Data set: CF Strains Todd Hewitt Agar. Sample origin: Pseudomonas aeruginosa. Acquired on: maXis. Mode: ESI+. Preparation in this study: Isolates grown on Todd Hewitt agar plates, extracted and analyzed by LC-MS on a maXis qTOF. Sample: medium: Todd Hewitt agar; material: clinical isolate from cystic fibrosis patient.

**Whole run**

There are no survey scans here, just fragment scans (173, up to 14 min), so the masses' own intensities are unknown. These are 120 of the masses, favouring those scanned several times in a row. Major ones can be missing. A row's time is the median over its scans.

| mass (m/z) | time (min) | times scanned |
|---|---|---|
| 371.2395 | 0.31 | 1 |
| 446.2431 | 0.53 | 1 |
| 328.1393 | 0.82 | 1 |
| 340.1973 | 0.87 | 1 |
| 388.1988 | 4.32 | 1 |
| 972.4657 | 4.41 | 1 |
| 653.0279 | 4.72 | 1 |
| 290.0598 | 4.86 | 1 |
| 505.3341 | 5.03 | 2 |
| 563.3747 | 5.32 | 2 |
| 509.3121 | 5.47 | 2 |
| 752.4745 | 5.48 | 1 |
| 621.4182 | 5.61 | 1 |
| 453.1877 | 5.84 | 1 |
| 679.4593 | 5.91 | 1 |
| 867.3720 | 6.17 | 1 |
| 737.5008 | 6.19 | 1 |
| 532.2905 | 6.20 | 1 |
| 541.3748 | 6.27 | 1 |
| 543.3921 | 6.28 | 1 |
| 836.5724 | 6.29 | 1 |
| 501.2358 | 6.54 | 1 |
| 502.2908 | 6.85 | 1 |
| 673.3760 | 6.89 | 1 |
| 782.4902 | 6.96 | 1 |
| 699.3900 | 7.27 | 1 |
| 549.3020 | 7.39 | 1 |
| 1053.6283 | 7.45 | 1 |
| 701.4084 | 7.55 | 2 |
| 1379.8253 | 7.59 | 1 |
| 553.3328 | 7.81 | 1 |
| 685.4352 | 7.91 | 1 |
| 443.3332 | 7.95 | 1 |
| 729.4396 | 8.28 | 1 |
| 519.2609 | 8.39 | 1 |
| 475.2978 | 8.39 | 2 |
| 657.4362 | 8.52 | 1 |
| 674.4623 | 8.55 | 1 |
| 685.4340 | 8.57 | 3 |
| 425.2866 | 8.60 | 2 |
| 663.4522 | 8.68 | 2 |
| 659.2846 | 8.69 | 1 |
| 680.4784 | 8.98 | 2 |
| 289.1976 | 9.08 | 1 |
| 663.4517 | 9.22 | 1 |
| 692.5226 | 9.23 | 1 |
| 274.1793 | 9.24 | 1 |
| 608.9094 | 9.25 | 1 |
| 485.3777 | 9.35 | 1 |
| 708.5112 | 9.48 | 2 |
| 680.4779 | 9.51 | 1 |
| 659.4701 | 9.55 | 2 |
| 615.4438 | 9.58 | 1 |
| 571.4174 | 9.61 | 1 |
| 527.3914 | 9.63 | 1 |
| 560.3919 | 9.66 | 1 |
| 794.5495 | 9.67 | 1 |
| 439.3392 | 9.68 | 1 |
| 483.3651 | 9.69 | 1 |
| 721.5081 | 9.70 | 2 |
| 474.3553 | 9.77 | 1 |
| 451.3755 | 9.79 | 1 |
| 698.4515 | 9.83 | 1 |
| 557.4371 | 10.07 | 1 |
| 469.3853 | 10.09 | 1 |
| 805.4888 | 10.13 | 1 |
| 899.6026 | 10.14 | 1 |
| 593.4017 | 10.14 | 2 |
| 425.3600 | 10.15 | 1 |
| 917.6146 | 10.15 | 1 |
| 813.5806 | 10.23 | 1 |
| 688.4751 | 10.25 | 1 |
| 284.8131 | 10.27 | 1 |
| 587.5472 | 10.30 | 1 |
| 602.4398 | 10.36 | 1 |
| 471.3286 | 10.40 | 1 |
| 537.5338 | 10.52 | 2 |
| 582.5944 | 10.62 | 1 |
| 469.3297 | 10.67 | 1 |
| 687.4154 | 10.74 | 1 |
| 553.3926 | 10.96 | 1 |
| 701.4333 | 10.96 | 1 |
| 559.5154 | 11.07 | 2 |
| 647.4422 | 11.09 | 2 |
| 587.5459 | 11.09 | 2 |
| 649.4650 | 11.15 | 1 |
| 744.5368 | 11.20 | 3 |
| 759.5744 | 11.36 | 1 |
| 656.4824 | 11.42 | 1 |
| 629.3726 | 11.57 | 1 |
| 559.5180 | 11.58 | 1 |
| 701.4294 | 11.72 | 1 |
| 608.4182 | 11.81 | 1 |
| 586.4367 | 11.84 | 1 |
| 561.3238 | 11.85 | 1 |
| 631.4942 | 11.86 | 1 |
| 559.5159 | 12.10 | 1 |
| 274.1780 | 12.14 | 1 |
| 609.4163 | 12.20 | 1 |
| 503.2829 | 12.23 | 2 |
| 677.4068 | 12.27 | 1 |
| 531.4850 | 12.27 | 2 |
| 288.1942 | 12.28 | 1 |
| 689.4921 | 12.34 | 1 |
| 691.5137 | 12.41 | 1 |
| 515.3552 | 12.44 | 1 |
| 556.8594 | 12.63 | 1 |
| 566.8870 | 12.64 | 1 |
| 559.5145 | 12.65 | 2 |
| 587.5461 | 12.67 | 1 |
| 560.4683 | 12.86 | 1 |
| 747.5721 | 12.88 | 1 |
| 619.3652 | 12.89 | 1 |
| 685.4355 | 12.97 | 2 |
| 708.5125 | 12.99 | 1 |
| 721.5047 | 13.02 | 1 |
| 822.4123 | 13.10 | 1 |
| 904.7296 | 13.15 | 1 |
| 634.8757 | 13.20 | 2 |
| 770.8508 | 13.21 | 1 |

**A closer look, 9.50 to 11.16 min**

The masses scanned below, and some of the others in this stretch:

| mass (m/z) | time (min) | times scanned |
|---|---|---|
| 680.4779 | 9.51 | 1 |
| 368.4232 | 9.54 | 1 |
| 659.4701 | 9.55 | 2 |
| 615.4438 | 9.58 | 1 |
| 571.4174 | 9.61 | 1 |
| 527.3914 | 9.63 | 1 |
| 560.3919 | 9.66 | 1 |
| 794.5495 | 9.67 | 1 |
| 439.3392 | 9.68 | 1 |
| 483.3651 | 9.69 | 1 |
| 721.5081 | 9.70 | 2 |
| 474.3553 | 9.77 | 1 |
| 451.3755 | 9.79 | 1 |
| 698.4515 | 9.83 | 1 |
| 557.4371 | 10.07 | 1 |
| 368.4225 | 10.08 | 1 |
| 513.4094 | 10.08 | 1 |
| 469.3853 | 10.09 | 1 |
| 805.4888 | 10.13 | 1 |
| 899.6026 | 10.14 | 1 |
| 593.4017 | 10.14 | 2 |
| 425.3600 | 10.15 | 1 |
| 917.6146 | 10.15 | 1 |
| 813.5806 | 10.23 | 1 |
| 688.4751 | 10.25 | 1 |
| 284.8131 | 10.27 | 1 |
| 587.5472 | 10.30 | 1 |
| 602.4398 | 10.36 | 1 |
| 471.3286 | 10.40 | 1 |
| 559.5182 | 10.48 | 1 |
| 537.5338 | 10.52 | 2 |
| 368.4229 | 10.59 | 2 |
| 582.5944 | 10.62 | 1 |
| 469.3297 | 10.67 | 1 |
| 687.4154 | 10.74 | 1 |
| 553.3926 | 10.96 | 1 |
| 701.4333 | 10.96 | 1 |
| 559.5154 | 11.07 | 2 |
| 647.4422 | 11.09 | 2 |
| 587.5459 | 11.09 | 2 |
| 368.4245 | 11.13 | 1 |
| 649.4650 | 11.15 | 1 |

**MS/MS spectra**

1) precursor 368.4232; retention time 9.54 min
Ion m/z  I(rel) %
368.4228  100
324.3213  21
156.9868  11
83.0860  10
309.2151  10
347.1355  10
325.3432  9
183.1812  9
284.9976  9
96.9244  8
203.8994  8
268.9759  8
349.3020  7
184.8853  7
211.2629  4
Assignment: Best ion formula, uncertain: C25H54N+. A better scan would help confirm this.

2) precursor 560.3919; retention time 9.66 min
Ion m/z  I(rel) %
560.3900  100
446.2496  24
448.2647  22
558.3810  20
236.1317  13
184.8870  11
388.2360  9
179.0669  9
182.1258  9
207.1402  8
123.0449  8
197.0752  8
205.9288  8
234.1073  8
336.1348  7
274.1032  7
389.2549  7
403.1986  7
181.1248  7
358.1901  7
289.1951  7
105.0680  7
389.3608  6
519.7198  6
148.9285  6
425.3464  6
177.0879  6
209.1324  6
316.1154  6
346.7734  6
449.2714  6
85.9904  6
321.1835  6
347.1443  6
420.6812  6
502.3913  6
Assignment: C31H55NNaO6+; most likely C31H55NO6 as [M+Na]+. No structure assigned. A better scan would help confirm this.
Peak assignments:
  123.0449 C7H7O2+
  177.0879 C9H14NaO2+
  179.0669 C8H12NaO3+
  209.1324 C16H17+
  274.1032 C13H17NNaO4+
  289.1951 C22H25+
  347.1443 C17H24NaO6+
  389.3608 C23H49O4+
  446.2496 C23H37NNaO6+
  448.2647 C23H39NNaO6+
  502.3913 C31H52NO4+
  560.3900 C31H55NNaO6+ precursor

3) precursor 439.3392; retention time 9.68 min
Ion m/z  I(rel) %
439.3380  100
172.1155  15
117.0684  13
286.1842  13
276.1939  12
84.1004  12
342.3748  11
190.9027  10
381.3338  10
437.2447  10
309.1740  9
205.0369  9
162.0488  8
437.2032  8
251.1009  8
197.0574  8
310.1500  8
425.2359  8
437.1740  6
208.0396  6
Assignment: Best ion formula, uncertain: C24H48NaO5+. This ion alone may not settle the call.

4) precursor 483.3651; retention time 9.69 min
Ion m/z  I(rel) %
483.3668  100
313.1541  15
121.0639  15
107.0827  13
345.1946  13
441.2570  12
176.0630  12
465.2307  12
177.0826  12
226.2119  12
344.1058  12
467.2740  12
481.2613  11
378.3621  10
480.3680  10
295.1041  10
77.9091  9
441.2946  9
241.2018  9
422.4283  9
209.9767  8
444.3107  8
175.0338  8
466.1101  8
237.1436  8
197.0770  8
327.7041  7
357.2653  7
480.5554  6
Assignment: Best ion formula, uncertain: C26H52NaO6+. This ion alone may not settle the call.

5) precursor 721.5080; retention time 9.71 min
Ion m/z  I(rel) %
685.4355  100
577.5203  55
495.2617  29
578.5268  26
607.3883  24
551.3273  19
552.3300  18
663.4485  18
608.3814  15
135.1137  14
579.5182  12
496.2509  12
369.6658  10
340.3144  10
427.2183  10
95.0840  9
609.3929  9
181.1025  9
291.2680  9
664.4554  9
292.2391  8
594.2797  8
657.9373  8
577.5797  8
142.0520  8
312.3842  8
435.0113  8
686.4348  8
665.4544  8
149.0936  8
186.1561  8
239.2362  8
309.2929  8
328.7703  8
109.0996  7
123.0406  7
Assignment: Best ion formula, uncertain: C44H70N2O4P+. This ion alone may not settle the call.
Peak assignments:
  95.0840 C7H11+
  109.0996 C8H13+
  239.2362 C16H31O+
  291.2680 C20H35O+
  495.2617 C30H40O4P+
  551.3273 C34H48O4P+
  578.5268 C40H68NO+
  579.5182 C39H67N2O+
  607.3883 C38H56O4P+
  608.3814 C37H55NO4P+
  663.4485 C42H64O4P+

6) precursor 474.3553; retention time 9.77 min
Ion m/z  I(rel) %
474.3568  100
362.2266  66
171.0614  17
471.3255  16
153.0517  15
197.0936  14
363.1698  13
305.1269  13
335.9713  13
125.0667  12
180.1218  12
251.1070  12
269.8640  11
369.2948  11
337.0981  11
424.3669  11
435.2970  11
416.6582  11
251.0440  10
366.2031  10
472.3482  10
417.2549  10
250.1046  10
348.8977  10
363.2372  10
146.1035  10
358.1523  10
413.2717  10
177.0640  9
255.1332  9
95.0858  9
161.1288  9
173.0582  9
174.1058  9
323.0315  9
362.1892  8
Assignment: Best ion formula, uncertain: C29H48NO4+. A better scan would help confirm this. Some main peaks are unassigned, so the spectrum may be mixed.

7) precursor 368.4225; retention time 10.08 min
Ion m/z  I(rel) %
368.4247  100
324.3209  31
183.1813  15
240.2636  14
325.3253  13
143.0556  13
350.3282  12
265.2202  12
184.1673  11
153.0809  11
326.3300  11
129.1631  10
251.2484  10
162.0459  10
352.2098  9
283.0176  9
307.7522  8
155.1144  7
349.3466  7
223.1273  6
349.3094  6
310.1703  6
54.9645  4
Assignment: Best ion formula, uncertain: C25H54N+. A better scan would help confirm this. Some main peaks are unassigned, so the spectrum may be mixed.

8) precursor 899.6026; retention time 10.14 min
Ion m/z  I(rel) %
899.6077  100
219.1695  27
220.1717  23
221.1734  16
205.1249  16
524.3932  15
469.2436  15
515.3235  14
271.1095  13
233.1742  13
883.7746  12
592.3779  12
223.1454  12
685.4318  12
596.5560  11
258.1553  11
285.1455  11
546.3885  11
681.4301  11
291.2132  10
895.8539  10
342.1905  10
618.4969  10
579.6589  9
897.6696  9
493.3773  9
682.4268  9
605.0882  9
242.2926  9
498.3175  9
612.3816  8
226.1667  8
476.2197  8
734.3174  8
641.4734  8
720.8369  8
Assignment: Best ion formula, uncertain: C56H83O9+. This ion alone may not settle the call.

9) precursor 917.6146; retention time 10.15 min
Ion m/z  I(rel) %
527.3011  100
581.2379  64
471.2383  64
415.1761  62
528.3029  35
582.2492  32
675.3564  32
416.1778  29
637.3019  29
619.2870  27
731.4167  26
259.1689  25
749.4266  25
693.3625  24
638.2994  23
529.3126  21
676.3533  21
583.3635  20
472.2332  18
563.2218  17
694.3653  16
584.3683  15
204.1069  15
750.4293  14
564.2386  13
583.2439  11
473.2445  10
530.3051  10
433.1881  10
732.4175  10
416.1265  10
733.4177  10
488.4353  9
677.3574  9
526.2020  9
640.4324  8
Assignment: Tentatively CC(C)(C)c1cc(CCC(=O)OCC(CO)(COC(=O)CCc2cc(C(C)(C)C)c(O)c(C(C)(C)C)c2)COC(=O)CCc2cc(C(C)(C)C)c(O)c(C(C)(C)C)c2)cc(C(C)(C)C)c1O (C56H84O10, [M+H]+). A better scan would help confirm this.
Peak assignments:
  259.1689 C17H23O2+
  415.1761 C23H27O7+
  471.2383 C27H35O7+
  527.3011 C31H43O7+
  529.3126 C31H45O7+
  563.2218 C32H35O9+
  581.2379 C32H37O10+
  583.3635 C35H51O7+
  619.2870 C36H43O9+
  637.3019 C36H45O10+
  693.3625 C40H53O10+
  731.4167 C44H59O9+
  749.4266 C44H61O10+
Possible structures for C56H84O10 [M+H]+ (probability):
  CC(C)(C)c1cc(CCC(=O)OCC(CO)(COC(=O)CCc2cc(C(C)(C)C)c(O)c(C(C)(C)C)c2)COC(=O)CCc2cc(C(C)(C)C)c(O)c(C(C)(C)C)c2)cc(C(C)(C)C)c1O, p=0.67
  none of these, p=0.33

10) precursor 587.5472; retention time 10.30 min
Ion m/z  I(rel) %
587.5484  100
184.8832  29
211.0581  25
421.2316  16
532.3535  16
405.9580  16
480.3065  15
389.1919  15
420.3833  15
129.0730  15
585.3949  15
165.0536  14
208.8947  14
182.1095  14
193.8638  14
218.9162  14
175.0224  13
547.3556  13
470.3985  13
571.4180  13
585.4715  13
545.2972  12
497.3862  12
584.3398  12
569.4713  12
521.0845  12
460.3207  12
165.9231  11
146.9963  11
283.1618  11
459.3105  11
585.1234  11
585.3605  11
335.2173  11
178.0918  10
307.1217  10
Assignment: Best ion formula, uncertain: C36H72N2NaO2+. This ion alone may not settle the call. Some main peaks are unassigned, so the spectrum may be mixed.

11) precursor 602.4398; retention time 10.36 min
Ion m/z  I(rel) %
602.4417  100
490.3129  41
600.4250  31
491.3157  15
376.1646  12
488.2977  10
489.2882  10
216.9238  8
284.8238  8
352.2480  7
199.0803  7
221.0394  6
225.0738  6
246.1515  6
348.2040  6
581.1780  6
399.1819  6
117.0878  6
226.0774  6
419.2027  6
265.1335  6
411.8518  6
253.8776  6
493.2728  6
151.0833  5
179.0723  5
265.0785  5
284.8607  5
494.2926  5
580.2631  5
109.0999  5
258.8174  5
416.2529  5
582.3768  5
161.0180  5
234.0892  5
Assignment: Best ion formula, uncertain: C34H61NNaO6+. A better scan would help confirm this.

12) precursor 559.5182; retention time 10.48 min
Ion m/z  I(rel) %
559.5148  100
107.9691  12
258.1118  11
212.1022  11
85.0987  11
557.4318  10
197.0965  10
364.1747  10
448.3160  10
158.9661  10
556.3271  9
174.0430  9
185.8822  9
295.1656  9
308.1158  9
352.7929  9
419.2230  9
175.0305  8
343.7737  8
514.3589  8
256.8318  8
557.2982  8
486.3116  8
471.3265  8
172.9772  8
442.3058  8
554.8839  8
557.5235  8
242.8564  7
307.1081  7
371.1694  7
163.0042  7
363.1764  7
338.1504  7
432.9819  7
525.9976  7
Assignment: Best ion formula, uncertain: C34H68N2NaO2+. This ion alone may not settle the call.

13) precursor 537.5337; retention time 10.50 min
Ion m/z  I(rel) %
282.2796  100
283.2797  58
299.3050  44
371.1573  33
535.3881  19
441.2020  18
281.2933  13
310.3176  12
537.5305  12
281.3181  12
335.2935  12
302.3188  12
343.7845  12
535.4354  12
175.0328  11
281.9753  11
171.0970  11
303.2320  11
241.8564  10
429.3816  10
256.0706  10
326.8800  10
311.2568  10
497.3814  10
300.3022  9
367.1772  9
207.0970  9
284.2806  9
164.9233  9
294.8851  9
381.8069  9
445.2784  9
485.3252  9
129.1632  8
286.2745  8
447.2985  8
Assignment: Best ion formula, uncertain: C34H69N2O2+. Some main peaks are unassigned, so the spectrum may be mixed.

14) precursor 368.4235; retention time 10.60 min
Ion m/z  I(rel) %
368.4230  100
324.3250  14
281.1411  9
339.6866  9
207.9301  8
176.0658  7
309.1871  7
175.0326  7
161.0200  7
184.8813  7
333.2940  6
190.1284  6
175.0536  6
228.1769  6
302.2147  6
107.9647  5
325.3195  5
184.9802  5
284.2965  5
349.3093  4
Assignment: Best ion formula, uncertain: C25H54N+. A better scan would help confirm this.

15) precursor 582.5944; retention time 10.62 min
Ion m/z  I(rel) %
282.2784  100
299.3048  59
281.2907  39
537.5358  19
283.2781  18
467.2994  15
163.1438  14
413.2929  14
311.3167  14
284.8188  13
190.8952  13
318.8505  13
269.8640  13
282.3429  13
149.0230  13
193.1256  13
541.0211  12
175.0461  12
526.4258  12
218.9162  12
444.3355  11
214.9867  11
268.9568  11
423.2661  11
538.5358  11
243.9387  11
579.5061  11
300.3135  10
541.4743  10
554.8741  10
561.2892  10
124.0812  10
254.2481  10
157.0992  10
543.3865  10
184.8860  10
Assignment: Composition C36H76N3O2+; not identified further. This ion alone may not settle the call. Some main peaks are unassigned, so the spectrum may be mixed.

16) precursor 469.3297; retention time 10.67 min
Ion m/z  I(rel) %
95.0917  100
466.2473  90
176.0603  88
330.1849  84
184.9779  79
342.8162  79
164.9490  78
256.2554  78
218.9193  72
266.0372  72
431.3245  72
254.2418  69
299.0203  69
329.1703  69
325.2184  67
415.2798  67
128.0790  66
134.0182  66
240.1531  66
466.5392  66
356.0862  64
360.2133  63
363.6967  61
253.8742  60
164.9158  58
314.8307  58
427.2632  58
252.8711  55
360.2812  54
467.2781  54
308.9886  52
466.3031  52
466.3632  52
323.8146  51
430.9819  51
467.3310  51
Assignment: Best ion formula, uncertain: C30H45O4+. Some main peaks are unassigned, so the spectrum may be mixed.

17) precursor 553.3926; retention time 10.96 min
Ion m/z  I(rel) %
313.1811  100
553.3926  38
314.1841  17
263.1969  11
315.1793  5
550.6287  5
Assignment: C30H58NaO5S+; most likely C30H58O5S as [M+Na]+. No structure assigned.
Peak assignments:
  263.1969 C15H28NaO2+
  553.3926 C30H58NaO5S+ precursor
Possible structures for C30H58O5S [M+Na]+ (probability):
  Didodecyl 3,3'-sulphinylbispropionate, CCCCCCCCCCCCOC(=O)CC[S+]([O-])CCC(=O)OCCCCCCCCCCCC, p=0.37
  none of these, p=0.63

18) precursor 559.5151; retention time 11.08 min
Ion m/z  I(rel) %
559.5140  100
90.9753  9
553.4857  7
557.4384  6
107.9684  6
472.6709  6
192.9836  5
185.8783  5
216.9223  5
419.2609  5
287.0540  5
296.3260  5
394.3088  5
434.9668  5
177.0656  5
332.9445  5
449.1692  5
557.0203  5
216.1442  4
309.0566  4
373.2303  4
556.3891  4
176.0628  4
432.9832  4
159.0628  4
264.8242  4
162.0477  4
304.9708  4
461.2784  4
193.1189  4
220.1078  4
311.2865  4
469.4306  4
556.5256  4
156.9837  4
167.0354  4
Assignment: Best ion formula, uncertain: C34H68N2NaO2+. This ion alone may not settle the call.

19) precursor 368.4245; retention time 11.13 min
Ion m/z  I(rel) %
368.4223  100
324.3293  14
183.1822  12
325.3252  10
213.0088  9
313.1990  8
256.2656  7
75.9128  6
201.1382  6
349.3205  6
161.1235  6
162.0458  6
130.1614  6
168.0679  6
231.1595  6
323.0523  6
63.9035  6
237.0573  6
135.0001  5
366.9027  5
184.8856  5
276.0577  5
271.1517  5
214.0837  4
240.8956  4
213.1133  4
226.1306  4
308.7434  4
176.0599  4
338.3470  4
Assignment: Best ion formula, uncertain: C25H54N+. A better scan would help confirm this.

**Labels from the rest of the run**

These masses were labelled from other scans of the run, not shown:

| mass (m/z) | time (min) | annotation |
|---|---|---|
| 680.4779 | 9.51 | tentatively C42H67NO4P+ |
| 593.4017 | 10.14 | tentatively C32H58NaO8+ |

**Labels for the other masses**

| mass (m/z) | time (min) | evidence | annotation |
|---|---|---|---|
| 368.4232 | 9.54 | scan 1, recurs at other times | tentatively C25H54N+ (perhaps background, or a peak's tail) |
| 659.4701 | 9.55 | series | probably an ethoxylated polymer, one of a series 44.026 Da apart in neutral mass |
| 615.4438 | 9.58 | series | probably an ethoxylated polymer, one of a series 44.026 Da apart in neutral mass |
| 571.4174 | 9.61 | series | probably an ethoxylated polymer, one of a series 44.026 Da apart in neutral mass |
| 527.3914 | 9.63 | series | probably an ethoxylated polymer, one of a series 44.026 Da apart in neutral mass |
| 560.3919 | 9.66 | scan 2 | probably C31H55NO6 [M+Na]+ |
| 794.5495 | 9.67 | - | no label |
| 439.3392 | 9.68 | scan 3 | tentatively C24H48NaO5+, in a PEG-type series, so probably a contaminant |
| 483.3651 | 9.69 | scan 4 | tentatively C26H52NaO6+, in a PEG-type series, so probably a contaminant |
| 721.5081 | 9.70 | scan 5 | tentatively C44H70N2O4P+ |
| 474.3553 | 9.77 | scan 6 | tentatively C29H48NO4+ (the spectrum may be mixed) |
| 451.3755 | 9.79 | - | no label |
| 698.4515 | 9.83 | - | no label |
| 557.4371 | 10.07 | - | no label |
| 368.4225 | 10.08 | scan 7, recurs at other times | tentatively C25H54N+ (the spectrum may be mixed) (perhaps background, or a peak's tail) |
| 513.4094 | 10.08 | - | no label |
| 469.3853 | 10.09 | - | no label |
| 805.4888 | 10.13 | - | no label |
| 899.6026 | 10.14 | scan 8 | tentatively C56H83O9+ |
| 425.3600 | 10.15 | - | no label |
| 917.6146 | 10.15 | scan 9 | tentatively CC(C)(C)c1cc(CCC(=O)OCC(CO)(COC(=O)CCc2cc(C(C)(C)C)c(O)c(C(C)(C)C)c2)COC(=O)CCc2cc(C(C)(C)C)c(O)c(C(C)(C)C)c2)cc(C(C)(C)C)c1O, C56H84O10 [M+H]+, usually a lab contaminant |
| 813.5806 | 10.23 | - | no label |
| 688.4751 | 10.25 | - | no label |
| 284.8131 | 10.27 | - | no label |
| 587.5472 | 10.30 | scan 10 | tentatively C36H72N2NaO2+ (the spectrum may be mixed) |
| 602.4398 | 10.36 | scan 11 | tentatively C34H61NNaO6+ |
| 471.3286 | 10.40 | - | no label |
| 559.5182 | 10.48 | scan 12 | tentatively C34H68N2NaO2+ |
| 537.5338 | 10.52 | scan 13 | tentatively C34H69N2O2+ (the spectrum may be mixed) |
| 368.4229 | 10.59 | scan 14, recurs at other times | tentatively C25H54N+ (perhaps background, or a peak's tail) |
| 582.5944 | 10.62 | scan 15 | probably C36H76N3O2+ (the spectrum may be mixed) |
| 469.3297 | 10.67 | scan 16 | tentatively C30H45O4+ (the spectrum may be mixed) |
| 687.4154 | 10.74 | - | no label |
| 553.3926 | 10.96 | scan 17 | probably C30H58O5S [M+Na]+ |
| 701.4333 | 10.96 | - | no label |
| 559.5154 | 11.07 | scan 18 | tentatively C34H68N2NaO2+ |
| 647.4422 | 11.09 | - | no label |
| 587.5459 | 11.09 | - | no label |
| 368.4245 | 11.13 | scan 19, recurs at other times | tentatively C25H54N+ (perhaps background, or a peak's tail) |
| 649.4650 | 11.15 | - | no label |